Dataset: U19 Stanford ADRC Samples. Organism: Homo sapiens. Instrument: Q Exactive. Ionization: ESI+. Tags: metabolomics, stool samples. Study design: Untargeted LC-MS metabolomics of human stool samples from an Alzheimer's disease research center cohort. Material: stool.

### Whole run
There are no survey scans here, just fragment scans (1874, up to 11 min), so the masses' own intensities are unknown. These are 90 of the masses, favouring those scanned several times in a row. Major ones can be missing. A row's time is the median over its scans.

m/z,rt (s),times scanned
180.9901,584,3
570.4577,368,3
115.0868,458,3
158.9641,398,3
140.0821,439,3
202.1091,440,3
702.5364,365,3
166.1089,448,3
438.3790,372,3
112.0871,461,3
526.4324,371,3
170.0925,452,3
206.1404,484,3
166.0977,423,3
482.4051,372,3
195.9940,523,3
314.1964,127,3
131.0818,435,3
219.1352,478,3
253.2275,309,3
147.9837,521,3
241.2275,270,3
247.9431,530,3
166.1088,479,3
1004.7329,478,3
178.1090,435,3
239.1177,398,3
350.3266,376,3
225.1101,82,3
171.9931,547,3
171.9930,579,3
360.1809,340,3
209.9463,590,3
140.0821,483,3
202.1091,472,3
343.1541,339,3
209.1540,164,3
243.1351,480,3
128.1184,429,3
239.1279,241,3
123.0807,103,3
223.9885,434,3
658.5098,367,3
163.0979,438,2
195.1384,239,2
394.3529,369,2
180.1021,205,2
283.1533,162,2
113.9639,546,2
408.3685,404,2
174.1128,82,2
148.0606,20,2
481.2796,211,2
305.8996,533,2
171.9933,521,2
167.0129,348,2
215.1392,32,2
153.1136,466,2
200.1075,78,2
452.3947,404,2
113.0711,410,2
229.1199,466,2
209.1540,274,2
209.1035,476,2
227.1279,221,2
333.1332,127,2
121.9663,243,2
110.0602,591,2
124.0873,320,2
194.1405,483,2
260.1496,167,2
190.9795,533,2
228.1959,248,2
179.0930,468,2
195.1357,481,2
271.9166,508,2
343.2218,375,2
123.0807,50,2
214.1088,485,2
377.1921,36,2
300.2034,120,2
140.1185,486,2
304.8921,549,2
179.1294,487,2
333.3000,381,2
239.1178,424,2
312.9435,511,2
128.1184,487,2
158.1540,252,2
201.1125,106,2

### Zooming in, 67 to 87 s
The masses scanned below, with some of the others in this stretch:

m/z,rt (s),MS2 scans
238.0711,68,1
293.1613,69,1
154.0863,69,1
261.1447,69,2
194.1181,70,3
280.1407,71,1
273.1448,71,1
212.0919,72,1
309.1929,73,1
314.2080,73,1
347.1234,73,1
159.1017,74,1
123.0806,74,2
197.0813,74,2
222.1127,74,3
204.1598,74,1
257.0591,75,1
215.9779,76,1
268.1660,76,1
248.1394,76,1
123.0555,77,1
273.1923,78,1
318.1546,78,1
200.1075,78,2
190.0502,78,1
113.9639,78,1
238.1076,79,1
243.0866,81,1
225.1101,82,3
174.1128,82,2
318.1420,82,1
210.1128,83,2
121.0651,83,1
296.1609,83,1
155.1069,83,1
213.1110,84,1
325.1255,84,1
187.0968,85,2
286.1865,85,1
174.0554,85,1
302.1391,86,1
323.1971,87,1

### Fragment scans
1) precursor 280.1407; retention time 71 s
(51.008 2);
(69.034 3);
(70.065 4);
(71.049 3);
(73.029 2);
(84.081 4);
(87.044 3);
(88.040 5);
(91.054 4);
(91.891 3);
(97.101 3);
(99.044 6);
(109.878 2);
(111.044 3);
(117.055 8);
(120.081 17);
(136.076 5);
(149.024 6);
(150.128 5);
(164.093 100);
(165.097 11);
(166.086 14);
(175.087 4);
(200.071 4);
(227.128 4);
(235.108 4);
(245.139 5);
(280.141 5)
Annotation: Likely N6-Ethyl-deoxyadenosine, CCNc1ncnc2c1ncn2C1CC(O)C(CO)O1 or a close isomer (C12H17N5O3, [M+H]+). (p = 0.71). Class: Purine nucleosides. A better scan would help confirm this.
Peak formulas, by exact mass:
- 84.081: C5H10N+
- 88.040: C3H6NO2+
- 99.044: C5H7O2+
- 117.055: C5H9O3+
- 120.081: C8H10N+
- 136.076: C8H10NO+
- 149.024: C8H5O3+
- 150.128: C10H16N+
- 164.093: C7H10N5+
- 166.086: C9H12NO2+
- 175.087: C10H11N2O+
- 280.141: C12H18N5O3+ precursor
Candidates for C12H17N5O3 [M+H]+, with the chance of each:
- 0.47 N6-Ethyl-deoxyadenosine, CCNc1ncnc2c1ncn2C1CC(O)C(CO)O1
- 0.53 something else

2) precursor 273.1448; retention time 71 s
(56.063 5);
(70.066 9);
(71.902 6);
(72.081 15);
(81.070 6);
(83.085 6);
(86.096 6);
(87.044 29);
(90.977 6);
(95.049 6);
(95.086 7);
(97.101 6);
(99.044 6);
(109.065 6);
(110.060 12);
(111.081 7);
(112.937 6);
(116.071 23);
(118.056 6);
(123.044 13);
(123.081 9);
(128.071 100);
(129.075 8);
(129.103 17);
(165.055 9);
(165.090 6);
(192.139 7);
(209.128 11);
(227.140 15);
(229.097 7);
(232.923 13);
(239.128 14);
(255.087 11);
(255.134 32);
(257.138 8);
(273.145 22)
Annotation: Ion C12H21N2O5+, likely [M+H]+ of C12H20N2O5; structure open. (p = 0.92). Class: Carboxylic acids and derivatives.
Peak formulas, by exact mass:
- 70.066: C4H8N+
- 72.081: C4H10N+
- 81.070: C6H9+
- 83.085: C6H11+
- 86.096: C5H12N+
- 87.044: C4H7O2+
- 95.049: C6H7O+
- 95.086: C7H11+
- 97.101: C7H13+
- 99.044: C5H7O2+
- 109.065: C7H9O+
- 110.060: C6H8NO+
- 111.081: C7H11O+
- 116.071: C5H10NO2+
- 123.044: C7H7O2+
- 123.081: C8H11O+
- 128.071: C6H10NO2+
- 129.103: C6H13N2O+
- 165.055: C9H9O3+
- 165.090: C10H13O2+
- 209.128: C11H17N2O2+
- 227.140: C11H19N2O3+
- 255.134: C12H19N2O4+
- 273.145: C12H21N2O5+ precursor
Candidates for C12H20N2O5 [M+H]+, with the chance of each:
- 0.11 CC(C)C(NC(=O)C1CCCC(C(=O)O)N1)C(=O)O (in silico)
- 0.89 something else

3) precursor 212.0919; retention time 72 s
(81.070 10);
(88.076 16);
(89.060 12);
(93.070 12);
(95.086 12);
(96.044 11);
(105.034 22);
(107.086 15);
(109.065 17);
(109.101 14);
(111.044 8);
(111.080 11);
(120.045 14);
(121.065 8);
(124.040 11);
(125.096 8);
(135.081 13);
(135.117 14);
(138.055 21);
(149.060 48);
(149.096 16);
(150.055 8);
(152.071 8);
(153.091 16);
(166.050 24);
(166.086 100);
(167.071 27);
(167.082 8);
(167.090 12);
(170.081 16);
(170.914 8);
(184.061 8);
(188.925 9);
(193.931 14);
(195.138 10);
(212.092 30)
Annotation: Ion C10H14NO4+, likely [M+H]+ of C10H13NO4; structure open. (p = 1.00).
Peak formulas, by exact mass:
- 81.070: C6H9+
- 88.076: C4H10NO+
- 89.060: C4H9O2+
- 93.070: C7H9+
- 95.086: C7H11+
- 96.044: C5H6NO+
- 105.034: C7H5O+
- 107.086: C8H11+
- 109.065: C7H9O+
- 109.101: C8H13+
- 111.044: C6H7O2+
- 111.080: C7H11O+
- 120.045: C7H6NO+
- 121.065: C8H9O+
- 124.040: C6H6NO2+
- 125.096: C8H13O+
- 135.081: C9H11O+
- 138.055: C7H8NO2+
- 149.060: C9H9O2+
- 150.055: C8H8NO2+
- 152.071: C8H10NO2+
- 153.091: C9H13O2+
- 166.050: C8H8NO3+
- 166.086: C9H12NO2+
- 167.071: C9H11O3+
- 170.081: C8H12NO3+
- 184.061: C8H10NO4+
- 212.092: C10H14NO4+ precursor
Candidates for C10H13NO4 [M+H]+, with the chance of each:
- 0.12 methyldopa, CC(N)(Cc1ccc(O)c(O)c1)C(=O)O
- 0.05 CC12C(O)=NC(=O)C1(CO)C1CCC2O1
- 0.03 ethyl 2-hydroxy-2-(4-hydroxyanilino)acetate, CCOC(=O)C(O)Nc1ccc(O)cc1
- 0.80 something else

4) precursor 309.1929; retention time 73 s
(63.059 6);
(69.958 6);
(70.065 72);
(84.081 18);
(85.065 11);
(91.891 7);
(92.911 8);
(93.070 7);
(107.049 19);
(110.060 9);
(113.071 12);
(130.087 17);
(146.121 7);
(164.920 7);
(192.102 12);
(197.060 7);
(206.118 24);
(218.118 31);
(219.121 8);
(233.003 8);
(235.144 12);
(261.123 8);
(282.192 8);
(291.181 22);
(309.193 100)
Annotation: Precursor loses H2O to 291.181. Ranked ion formulas (unconfirmed): C15H25N4O3+ 0.72. Top candidate: [M+H]+ of C15H24N4O3. If C15H25N4O3+: fragment formulas: 291.181 C15H23N4O2+, 235.144 C13H19N2O2+, 218.118 C13H16NO2+, 206.118 C12H16NO2+, 192.102 C11H14NO2+, 130.087 C6H12NO2+, 113.071 C5H9N2O+, 110.060 C6H8NO+, 107.049 C7H7O+, 93.070 C7H9+, 85.065 C5H9O+, 84.081 C5H10N+, 70.065 C4H8N+. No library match.

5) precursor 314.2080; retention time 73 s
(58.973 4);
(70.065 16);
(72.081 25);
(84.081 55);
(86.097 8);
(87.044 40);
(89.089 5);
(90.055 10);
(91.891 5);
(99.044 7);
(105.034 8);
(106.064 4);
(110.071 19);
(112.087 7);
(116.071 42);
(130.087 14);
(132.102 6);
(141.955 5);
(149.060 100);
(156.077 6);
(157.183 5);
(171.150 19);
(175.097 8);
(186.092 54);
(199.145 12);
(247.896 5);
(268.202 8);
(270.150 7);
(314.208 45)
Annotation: Ion C15H28N3O4+, likely [M+H]+ of C15H27N3O4; structure open. (p = 0.92).
Peak formulas, by exact mass:
- 70.065: C4H8N+
- 72.081: C4H10N+
- 84.081: C5H10N+
- 86.097: C5H12N+
- 87.044: C4H7O2+
- 90.055: C3H8NO2+
- 99.044: C5H7O2+
- 105.034: C7H5O+
- 110.071: C5H8N3+
- 112.087: C5H10N3+
- 116.071: C5H10NO2+
- 130.087: C6H12NO2+
- 132.102: C6H14NO2+
- 149.060: C9H9O2+
- 156.077: C6H10N3O2+
- 171.150: C9H19N2O+
- 175.097: C8H15O4+
- 186.092: C12H12NO+
- 199.145: C10H19N2O2+
- 268.202: C14H26N3O2+
- 314.208: C15H28N3O4+ precursor
Candidates for C15H27N3O4 [M+H]+, with the chance of each:
- 0.28 Val-Val-Pro, CC(C)C(N)C(=O)NC(C(=O)N1CCCC1C(=O)O)C(C)C
- 0.72 something else

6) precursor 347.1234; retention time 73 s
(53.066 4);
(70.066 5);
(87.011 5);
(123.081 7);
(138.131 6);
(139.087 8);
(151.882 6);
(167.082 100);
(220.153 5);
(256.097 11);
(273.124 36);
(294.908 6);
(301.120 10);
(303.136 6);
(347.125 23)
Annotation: Ion C17H19N2O6+, likely [M+H]+ of C17H18N2O6; structure open. (p = 0.93).
Peak formulas, by exact mass:
- 70.066: C4H8N+
- 123.081: C8H11O+
- 139.087: C7H11N2O+
- 167.082: C8H11N2O2+
- 256.097: C15H14NO3+
- 273.124: C15H17N2O3+
- 347.125: C17H19N2O6+ precursor

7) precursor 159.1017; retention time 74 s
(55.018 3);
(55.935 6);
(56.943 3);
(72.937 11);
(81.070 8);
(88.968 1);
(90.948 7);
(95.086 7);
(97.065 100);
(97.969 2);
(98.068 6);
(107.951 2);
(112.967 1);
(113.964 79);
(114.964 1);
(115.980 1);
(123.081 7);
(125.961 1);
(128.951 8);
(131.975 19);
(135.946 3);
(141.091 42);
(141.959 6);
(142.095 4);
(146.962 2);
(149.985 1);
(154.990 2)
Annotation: Ion C8H15O3+, likely [M+H]+ of C8H14O3; structure open. (p = 0.96).
Peak formulas, by exact mass:
- 81.070: C6H9+
- 95.086: C7H11+
- 97.065: C6H9O+
- 123.081: C8H11O+
- 141.091: C8H13O2+

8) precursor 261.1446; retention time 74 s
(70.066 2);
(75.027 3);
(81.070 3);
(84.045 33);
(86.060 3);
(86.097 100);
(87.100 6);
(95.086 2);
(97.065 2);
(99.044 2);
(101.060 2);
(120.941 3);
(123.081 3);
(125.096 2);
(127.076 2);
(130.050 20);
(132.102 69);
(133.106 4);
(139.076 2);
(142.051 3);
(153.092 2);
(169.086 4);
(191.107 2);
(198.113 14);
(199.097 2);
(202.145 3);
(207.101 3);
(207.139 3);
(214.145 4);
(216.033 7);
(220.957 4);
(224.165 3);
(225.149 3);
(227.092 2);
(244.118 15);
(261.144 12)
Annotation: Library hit: gamma-Glutamylleucine; C11H20N2O5; [M+H]+; CC(C)CC(NC(=O)CCC(N)C(=O)O)C(=O)O. A positional isomer or stereoisomer could give the same spectrum.
Peak formulas, by exact mass:
- 84.045: C4H6NO+
- 86.060: C4H8NO+
- 86.097: C5H12N+
- 130.050: C5H8NO3+
- 132.102: C6H14NO2+
- 142.051: C6H8NO3+
- 169.086: C9H13O3+
- 198.113: C10H16NO3+
- 244.118: C11H18NO5+
- 261.144: C11H21N2O5+ precursor

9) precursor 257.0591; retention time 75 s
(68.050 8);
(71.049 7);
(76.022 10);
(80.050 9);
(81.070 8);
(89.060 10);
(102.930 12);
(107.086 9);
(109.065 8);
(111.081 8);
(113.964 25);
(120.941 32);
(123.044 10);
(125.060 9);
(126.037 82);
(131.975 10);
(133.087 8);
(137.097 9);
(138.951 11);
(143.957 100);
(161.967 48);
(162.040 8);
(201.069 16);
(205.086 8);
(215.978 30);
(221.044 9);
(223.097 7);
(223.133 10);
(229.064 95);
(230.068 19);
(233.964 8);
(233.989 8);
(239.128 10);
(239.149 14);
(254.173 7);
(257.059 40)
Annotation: Precursor loses CO to 229.064. Fragments with one fitting formula: 137.097 C9H13O+, 125.060 C7H9O2+, 123.044 C7H7O2+, 111.081 C7H11O+, 109.065 C7H9O+, 107.086 C8H11+, 89.060 C4H9O2+, 81.070 C6H9+, 80.050 C5H6N+, 71.049 C4H7O+, 68.050 C4H6N+. Formula: undetermined. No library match.

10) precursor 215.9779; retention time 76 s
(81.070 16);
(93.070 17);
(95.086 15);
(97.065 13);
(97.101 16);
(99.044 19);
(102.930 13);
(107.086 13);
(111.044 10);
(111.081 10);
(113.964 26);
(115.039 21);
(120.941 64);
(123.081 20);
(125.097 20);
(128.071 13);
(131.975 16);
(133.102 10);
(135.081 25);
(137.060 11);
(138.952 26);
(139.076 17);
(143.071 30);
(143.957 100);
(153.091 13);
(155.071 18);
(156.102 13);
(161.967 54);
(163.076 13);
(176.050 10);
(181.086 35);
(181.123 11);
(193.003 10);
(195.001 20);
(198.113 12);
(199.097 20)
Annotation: Formula: undetermined. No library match.

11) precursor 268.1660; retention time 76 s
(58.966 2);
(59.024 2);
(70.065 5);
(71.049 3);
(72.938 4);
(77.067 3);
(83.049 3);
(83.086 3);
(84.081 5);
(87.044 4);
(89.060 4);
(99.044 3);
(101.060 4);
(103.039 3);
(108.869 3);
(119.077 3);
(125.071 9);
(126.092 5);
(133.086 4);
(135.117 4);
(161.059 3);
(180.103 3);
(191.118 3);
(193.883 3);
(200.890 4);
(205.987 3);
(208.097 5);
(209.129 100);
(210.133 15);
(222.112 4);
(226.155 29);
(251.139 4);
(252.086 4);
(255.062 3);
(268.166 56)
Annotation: Composition C13H22N3O3+; not identified further. (p = 1.00).
Peak formulas, by exact mass:
- 70.065: C4H8N+
- 84.081: C5H10N+
- 87.044: C4H7O2+
- 125.071: C6H9N2O+
- 126.092: C7H12NO+
- 208.097: C11H14NO3+
- 209.129: C11H17N2O2+
- 222.112: C12H16NO3+
- 226.155: C11H20N3O2+
- 251.139: C13H19N2O3+
- 268.166: C13H22N3O3+ precursor

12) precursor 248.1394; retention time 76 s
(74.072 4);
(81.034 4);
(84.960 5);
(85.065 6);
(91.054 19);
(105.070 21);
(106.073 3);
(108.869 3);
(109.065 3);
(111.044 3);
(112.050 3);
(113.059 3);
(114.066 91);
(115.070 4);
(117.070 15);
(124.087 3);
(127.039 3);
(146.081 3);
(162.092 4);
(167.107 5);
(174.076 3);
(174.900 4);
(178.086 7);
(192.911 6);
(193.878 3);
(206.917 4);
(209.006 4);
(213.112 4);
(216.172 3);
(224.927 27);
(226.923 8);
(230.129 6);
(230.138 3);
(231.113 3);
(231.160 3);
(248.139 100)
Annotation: Ion C13H18N3O2+, likely [M+H]+ of C13H17N3O2; structure open. (p = 0.82). Class: Carboxylic acids and derivatives.
Peak formulas, by exact mass:
- 81.034: C5H5O+
- 85.065: C5H9O+
- 91.054: C7H7+
- 105.070: C8H9+
- 114.066: C4H8N3O+
- 117.070: C9H9+
- 162.092: C10H12NO+
- 167.107: C10H15O2+
- 178.086: C10H12NO2+
- 230.129: C13H16N3O+
- 248.139: C13H18N3O2+ precursor

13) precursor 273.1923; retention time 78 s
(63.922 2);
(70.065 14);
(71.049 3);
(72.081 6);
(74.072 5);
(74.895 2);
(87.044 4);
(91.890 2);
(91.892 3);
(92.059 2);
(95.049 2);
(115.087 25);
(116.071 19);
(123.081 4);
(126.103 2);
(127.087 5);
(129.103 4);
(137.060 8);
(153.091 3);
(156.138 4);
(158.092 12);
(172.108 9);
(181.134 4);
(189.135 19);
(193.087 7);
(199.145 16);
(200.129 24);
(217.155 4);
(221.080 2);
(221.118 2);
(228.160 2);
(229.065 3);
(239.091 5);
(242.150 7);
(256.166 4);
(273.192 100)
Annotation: Ion C12H25N4O3+, likely [M+H]+ of C12H24N4O3; structure open. (p = 0.87). Class: Carboxylic acids and derivatives.
Peak formulas, by exact mass:
- 70.065: C4H8N+
- 71.049: C4H7O+
- 72.081: C4H10N+
- 87.044: C4H7O2+
- 95.049: C6H7O+
- 115.087: C5H11N2O+
- 116.071: C5H10NO2+
- 123.081: C8H11O+
- 126.103: C6H12N3+
- 127.087: C6H11N2O+
- 129.103: C6H13N2O+
- 137.060: C8H9O2+
- 153.091: C9H13O2+
- 156.138: C9H18NO+
- 158.092: C6H12N3O2+
- 172.108: C7H14N3O2+
- 181.134: C10H17N2O+
- 189.135: C7H17N4O2+
- 199.145: C10H19N2O2+
- 200.129: C10H18NO3+
- 217.155: C10H21N2O3+
- 242.150: C11H20N3O3+
- 256.166: C12H22N3O3+
- 273.192: C12H25N4O3+ precursor

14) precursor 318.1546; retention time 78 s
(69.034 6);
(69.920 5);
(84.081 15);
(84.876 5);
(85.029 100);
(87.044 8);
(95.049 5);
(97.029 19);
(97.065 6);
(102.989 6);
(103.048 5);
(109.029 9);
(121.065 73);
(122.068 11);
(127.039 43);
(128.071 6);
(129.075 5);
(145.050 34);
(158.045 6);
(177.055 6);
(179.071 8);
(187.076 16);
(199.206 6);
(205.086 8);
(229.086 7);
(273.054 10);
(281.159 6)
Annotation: [M+NH4]+ of C14H20O7; a weak lead is Salidroside, OCC1OC(OCCc2ccc(O)cc2)C(O)C(O)C1O or something close to it. (p = 0.66). Class: Organooxygen compounds.
Peak formulas, by exact mass:
- 69.034: C4H5O+
- 85.029: C4H5O2+
- 87.044: C4H7O2+
- 95.049: C6H7O+
- 97.029: C5H5O2+
- 97.065: C6H9O+
- 109.029: C6H5O2+
- 121.065: C8H9O+
- 127.039: C6H7O3+
- 145.050: C6H9O4+
- 158.045: C6H8NO4+
- 187.076: C12H11O2+
- 205.086: C12H13O3+
- 229.086: C14H13O3+

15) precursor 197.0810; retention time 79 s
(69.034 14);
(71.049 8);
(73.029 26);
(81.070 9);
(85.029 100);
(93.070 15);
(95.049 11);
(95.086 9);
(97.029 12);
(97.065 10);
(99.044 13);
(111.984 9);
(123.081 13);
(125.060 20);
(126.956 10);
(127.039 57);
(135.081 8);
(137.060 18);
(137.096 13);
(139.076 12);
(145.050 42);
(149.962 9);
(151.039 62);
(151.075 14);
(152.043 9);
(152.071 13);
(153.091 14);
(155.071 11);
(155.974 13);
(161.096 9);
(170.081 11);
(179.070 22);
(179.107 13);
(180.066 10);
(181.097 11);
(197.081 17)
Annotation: Ion C10H13O4+; neutral C10H12O4, RDBE 5; structure open.
Peak formulas, by exact mass:
- 69.034: C4H5O+
- 71.049: C4H7O+
- 73.029: C3H5O2+
- 81.070: C6H9+
- 85.029: C4H5O2+
- 93.070: C7H9+
- 95.049: C6H7O+
- 95.086: C7H11+
- 97.029: C5H5O2+
- 97.065: C6H9O+
- 99.044: C5H7O2+
- 123.081: C8H11O+
- 125.060: C7H9O2+
- 127.039: C6H7O3+
- 135.081: C9H11O+
- 137.060: C8H9O2+
- 139.076: C8H11O2+
- 145.050: C6H9O4+
- 151.039: C8H7O3+
- 151.075: C9H11O2+
- 153.091: C9H13O2+
- 155.071: C8H11O3+
- 179.070: C10H11O3+
- 197.081: C10H13O4+ precursor

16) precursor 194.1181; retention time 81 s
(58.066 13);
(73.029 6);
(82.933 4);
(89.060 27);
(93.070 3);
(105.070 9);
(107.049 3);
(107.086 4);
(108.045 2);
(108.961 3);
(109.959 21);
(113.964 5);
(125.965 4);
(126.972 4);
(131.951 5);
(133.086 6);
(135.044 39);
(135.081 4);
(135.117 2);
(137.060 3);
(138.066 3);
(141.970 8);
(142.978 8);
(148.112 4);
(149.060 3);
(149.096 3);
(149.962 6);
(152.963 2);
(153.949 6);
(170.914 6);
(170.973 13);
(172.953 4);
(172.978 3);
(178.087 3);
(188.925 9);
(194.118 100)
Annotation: Best ion formula, uncertain: C11H16NO2+. (p = 0.52).
Peak formulas, by exact mass:
- 58.066: C3H8N+
- 73.029: C3H5O2+
- 93.070: C7H9+
- 105.070: C8H9+
- 107.049: C7H7O+
- 107.086: C8H11+
- 108.045: C6H6NO+
- 135.044: C8H7O2+
- 135.081: C9H11O+
- 135.117: C10H15+
- 137.060: C8H9O2+
- 148.112: C10H14N+
- 149.060: C9H9O2+
- 149.096: C10H13O+
- 178.087: C10H12NO2+
- 194.118: C11H16NO2+ precursor
Candidates, with the chance of each:
- 0.23 (4-carboxyphenyl)methyl-trimethylazanium, C[N+](C)(C)Cc1ccc(C(=O)O)cc1 as [M]+
- 0.08 1,3-Benzodioxolylbutanamine, CCC(N)Cc1ccc2c(c1)OCO2 as [M+H]+
- 0.69 something else

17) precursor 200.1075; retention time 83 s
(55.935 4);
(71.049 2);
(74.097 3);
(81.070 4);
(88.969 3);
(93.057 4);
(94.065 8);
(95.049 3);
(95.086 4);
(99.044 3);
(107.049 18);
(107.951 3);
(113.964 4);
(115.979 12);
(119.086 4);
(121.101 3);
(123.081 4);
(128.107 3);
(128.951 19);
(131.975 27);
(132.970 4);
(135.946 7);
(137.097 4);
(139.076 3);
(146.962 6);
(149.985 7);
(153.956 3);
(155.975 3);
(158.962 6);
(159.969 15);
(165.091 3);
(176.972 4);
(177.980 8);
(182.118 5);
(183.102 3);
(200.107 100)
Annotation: Best ion formula, uncertain: C13H14NO+. A better scan would help confirm this.

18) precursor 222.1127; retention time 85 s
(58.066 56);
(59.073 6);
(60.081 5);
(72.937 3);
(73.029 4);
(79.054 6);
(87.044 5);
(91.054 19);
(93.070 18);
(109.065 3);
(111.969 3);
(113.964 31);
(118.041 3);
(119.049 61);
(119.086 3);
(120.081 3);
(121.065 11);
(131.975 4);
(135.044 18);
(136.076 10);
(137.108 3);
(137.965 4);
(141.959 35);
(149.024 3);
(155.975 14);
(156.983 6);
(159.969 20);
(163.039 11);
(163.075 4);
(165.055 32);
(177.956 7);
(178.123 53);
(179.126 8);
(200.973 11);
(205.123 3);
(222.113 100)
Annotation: Composition C12H16NO3+; not identified further. (p = 1.00).
Peak formulas, by exact mass:
- 58.066: C3H8N+
- 60.081: C3H10N+
- 73.029: C3H5O2+
- 79.054: C6H7+
- 87.044: C4H7O2+
- 91.054: C7H7+
- 93.070: C7H9+
- 109.065: C7H9O+
- 119.049: C8H7O+
- 119.086: C9H11+
- 120.081: C8H10N+
- 121.065: C8H9O+
- 135.044: C8H7O2+
- 136.076: C8H10NO+
- 149.024: C8H5O3+
- 163.039: C9H7O3+
- 163.075: C10H11O2+
- 165.055: C9H9O3+
- 178.123: C11H16NO+
- 222.113: C12H16NO3+ precursor

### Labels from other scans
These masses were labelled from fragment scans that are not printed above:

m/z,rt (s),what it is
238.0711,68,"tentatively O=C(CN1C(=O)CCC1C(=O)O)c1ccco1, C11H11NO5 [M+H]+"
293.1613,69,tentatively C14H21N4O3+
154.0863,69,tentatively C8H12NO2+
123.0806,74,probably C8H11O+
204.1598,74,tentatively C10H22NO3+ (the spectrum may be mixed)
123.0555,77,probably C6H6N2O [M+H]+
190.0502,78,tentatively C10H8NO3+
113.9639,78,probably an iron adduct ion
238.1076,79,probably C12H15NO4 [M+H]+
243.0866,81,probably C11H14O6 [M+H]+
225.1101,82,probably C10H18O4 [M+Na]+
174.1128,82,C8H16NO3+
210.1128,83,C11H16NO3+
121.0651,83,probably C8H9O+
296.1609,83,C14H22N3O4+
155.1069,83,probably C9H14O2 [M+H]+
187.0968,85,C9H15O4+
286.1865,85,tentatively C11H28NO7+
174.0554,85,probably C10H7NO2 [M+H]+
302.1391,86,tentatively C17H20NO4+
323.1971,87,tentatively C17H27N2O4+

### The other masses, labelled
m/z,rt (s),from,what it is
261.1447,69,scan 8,"putatively gamma-Glutamylleucine or an isomer, C11H20N2O5 [M+H]+"
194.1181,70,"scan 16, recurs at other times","tentatively C11H16NO2+ (perhaps background, or a peak's tail)"
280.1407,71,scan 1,"likely N6-Ethyl-deoxyadenosine or an isomer, C12H17N5O3 [M+H]+"
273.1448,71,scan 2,probably C12H20N2O5 [M+H]+
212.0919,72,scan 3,probably C10H13NO4 [M+H]+
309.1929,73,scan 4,unknown
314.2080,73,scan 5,probably C15H27N3O4 [M+H]+
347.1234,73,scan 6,probably C17H18N2O6 [M+H]+
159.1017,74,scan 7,probably C8H14O3 [M+H]+
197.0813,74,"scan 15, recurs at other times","C10H13O4+ (perhaps background, or a peak's tail)"
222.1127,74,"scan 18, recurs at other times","C12H16NO3+ (perhaps background, or a peak's tail)"
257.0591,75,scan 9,unknown
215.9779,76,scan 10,unknown
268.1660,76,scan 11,C13H22N3O3+
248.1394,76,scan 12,probably C13H17N3O2 [M+H]+
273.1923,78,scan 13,probably C12H24N4O3 [M+H]+
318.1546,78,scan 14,"tentatively Salidroside or an isomer, C14H20O7 [M+NH4]+"
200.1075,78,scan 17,tentatively C13H14NO+
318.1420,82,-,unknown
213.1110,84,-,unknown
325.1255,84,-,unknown